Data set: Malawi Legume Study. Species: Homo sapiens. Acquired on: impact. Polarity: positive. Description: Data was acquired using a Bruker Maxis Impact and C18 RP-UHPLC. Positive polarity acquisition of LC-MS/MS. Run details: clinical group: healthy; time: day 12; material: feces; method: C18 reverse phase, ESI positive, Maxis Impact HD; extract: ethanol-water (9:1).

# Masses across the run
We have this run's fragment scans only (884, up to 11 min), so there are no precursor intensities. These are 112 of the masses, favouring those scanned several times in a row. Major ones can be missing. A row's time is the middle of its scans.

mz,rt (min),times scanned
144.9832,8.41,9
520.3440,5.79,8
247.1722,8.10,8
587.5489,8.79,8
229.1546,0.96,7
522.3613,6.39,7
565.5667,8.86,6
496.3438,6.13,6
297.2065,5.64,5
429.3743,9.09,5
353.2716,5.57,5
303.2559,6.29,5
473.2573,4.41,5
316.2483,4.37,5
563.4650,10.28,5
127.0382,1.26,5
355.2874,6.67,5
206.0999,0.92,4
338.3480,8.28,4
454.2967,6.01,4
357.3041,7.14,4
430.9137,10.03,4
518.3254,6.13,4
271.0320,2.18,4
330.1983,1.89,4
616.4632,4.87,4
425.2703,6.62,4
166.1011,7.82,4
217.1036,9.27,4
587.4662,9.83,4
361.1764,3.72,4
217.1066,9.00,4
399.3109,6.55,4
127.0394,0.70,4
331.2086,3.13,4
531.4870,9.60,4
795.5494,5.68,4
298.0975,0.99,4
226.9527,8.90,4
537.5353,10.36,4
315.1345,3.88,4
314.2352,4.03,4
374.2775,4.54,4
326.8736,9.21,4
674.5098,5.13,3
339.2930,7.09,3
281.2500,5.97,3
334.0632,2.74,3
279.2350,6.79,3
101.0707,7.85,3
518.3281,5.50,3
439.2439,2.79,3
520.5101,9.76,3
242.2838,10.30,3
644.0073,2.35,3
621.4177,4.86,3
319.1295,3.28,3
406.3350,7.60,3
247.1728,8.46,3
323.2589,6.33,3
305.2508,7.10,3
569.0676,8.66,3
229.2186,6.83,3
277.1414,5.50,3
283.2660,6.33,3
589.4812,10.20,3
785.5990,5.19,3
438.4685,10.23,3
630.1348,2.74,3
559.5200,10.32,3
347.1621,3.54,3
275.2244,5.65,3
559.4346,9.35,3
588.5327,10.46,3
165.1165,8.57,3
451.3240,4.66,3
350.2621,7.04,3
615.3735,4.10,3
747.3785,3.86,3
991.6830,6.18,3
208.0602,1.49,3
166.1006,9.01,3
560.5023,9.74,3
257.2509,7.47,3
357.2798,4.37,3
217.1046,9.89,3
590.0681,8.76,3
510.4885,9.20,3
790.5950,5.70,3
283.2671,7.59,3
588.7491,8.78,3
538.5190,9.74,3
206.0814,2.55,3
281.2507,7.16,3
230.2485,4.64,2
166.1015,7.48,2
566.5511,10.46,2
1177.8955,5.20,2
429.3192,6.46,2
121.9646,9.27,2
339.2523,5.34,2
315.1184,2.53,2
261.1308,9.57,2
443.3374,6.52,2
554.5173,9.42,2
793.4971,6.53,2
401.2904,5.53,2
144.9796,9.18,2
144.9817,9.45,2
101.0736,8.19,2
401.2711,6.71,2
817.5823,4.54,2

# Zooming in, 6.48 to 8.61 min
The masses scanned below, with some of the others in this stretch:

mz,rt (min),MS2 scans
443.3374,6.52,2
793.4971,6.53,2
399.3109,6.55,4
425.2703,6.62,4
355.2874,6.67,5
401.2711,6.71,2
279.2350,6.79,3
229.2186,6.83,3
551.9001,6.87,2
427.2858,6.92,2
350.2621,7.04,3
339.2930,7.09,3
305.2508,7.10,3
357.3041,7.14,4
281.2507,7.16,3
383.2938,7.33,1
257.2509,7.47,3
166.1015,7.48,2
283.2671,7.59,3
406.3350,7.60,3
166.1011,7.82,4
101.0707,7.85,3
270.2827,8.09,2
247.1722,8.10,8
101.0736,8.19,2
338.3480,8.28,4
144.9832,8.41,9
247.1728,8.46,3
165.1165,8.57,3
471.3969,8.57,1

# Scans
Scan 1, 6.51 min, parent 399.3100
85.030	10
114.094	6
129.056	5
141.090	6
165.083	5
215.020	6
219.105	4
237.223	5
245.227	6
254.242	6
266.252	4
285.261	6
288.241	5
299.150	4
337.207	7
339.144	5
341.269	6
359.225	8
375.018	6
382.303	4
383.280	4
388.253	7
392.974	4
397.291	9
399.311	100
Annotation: Ion formula probably C21H44NaO5+. Another ion of the same compound would help confirm this.

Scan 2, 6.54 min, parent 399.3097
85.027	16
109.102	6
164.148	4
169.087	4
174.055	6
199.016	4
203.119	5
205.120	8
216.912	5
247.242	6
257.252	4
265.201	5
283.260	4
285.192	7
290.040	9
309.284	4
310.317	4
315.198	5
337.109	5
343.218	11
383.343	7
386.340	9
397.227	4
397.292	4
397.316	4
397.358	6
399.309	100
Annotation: Ion formula probably C21H44NaO5+. Another ion of the same compound would help confirm this.

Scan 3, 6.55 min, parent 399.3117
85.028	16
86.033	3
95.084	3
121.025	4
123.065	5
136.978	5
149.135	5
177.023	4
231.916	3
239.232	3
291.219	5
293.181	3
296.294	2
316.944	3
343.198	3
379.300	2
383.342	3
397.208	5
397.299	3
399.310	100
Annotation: Ion formula probably C21H44NaO5+. Another ion of the same compound would help confirm this.

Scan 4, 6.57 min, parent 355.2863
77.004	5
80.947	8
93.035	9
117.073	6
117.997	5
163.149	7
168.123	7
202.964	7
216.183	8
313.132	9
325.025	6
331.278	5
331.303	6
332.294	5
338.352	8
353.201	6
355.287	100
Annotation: Ion formula probably C21H39O4+. This scan alone may not settle the call.

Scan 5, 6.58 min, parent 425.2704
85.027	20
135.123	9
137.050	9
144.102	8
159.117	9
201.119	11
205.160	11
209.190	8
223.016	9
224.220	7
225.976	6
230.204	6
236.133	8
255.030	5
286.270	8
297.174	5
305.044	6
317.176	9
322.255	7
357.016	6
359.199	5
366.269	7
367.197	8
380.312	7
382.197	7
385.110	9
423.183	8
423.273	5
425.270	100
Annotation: Ion formula probably C27H37O4+. This scan alone may not settle the call.

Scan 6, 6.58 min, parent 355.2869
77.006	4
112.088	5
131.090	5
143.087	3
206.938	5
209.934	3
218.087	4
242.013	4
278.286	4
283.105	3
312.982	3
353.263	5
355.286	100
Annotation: Ion formula probably C21H39O4+. This scan alone may not settle the call.

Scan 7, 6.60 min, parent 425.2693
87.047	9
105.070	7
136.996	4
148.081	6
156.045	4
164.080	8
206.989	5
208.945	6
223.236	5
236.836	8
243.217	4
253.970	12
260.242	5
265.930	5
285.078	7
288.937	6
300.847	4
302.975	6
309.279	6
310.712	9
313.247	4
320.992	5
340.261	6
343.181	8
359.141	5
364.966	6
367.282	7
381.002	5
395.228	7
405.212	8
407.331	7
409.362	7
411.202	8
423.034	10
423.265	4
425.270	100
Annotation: Ion formula probably C27H37O4+. This scan alone may not settle the call.

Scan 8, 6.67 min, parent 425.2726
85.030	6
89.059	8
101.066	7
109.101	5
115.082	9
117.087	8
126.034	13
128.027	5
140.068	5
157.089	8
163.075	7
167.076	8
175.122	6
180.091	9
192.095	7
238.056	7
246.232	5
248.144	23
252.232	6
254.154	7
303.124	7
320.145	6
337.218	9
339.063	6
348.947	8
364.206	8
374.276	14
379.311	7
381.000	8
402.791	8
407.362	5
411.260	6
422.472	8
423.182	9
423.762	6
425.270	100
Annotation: By mass alone: 109.101 C8H13+, 89.059 C4H9O2+. Commonly read as 89.059 (polyethylene glycol unit), though other structures fit.

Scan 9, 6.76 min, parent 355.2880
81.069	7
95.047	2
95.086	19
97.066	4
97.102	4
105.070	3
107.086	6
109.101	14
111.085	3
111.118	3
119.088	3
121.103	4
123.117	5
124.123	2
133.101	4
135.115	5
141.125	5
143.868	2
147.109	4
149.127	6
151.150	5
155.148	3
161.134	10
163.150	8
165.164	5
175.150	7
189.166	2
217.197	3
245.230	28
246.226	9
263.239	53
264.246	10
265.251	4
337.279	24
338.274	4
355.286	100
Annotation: Losses from the precursor: H2O to 337.279. By mass alone: 165.164 C12H21+, 149.127 C6H17N2O2+, 133.101 C10H13+, 123.117 C9H15+, 111.118 C8H15+, 109.101 C8H13+, 107.086 C8H11+, 105.070 C8H9+, 97.102 C7H13+, 97.066 C6H9O+, 95.086 C7H11+.

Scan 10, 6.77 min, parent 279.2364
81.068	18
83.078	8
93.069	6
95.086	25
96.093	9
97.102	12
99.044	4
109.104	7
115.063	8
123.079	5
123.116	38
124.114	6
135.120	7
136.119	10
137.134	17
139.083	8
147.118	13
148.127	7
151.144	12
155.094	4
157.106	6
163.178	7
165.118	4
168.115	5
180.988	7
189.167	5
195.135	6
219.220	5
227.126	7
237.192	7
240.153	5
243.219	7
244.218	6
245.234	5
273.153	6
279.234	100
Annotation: Unassigned.

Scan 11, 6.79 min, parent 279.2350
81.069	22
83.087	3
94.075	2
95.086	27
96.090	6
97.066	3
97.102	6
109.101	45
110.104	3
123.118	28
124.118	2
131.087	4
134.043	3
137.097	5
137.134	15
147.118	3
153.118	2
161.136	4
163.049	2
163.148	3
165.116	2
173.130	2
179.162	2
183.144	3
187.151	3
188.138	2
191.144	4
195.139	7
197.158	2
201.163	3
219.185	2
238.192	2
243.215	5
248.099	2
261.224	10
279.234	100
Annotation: Ion formula probably C18H31O2+.
Peak assignments:
  m/z 279.234 C18H31O2+ (precursor)
  m/z 201.163 C15H21+
  m/z 195.139 C12H19O2+ loss of C6H12
  m/z 191.144 C13H19O+ loss of C5H12O
  m/z 163.148 C12H19+
  m/z 147.118 C11H15+
  m/z 137.134 C10H17+
  m/z 137.097 C9H13O+
  m/z 131.087 C10H11+
  m/z 109.101 C8H13+
  m/z 97.102 C7H13+
  m/z 95.086 C7H11+
  m/z 81.069 C6H9+

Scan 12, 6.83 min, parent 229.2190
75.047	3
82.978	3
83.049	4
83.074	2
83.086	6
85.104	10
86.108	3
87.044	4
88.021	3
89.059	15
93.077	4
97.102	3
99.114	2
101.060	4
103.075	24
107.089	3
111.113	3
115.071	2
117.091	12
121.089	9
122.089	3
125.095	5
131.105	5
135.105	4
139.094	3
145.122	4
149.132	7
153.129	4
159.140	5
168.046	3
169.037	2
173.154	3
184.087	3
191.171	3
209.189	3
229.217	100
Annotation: Not annotated.

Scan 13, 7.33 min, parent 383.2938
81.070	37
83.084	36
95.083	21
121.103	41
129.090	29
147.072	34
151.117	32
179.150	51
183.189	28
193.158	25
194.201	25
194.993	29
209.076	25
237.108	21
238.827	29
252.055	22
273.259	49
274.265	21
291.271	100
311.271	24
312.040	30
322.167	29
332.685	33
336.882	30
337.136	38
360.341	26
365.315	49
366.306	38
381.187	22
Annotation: Ion formula probably C26H39O2+.

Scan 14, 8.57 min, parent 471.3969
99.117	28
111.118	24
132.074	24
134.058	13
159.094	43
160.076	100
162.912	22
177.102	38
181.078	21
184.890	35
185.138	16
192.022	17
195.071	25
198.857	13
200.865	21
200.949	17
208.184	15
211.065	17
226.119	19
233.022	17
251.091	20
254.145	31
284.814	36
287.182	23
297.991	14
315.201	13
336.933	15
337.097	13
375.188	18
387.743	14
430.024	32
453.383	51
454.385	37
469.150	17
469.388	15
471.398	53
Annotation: Ion formula probably C30H51N2O2+. This scan alone may not settle the call.

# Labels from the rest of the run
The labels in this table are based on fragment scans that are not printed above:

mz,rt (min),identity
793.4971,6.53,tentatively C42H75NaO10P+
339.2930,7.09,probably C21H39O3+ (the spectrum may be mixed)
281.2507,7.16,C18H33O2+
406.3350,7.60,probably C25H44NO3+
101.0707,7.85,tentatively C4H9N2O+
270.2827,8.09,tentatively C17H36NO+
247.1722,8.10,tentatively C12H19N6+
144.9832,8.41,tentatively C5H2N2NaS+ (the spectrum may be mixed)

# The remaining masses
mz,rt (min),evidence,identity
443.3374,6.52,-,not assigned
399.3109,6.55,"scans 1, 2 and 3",tentatively C21H44NaO5+
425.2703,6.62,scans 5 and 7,tentatively C27H37O4+
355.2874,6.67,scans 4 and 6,tentatively C21H39O4+
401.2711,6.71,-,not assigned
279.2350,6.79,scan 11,tentatively C18H31O2+
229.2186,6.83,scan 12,not assigned
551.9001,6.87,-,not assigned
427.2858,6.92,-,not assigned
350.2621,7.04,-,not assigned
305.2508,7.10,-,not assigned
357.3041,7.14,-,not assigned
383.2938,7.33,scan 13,tentatively C26H39O2+
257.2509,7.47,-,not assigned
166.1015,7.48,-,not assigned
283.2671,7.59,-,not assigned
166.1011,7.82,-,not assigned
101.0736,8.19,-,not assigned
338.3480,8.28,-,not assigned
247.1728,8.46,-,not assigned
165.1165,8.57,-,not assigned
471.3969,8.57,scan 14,tentatively C30H51N2O2+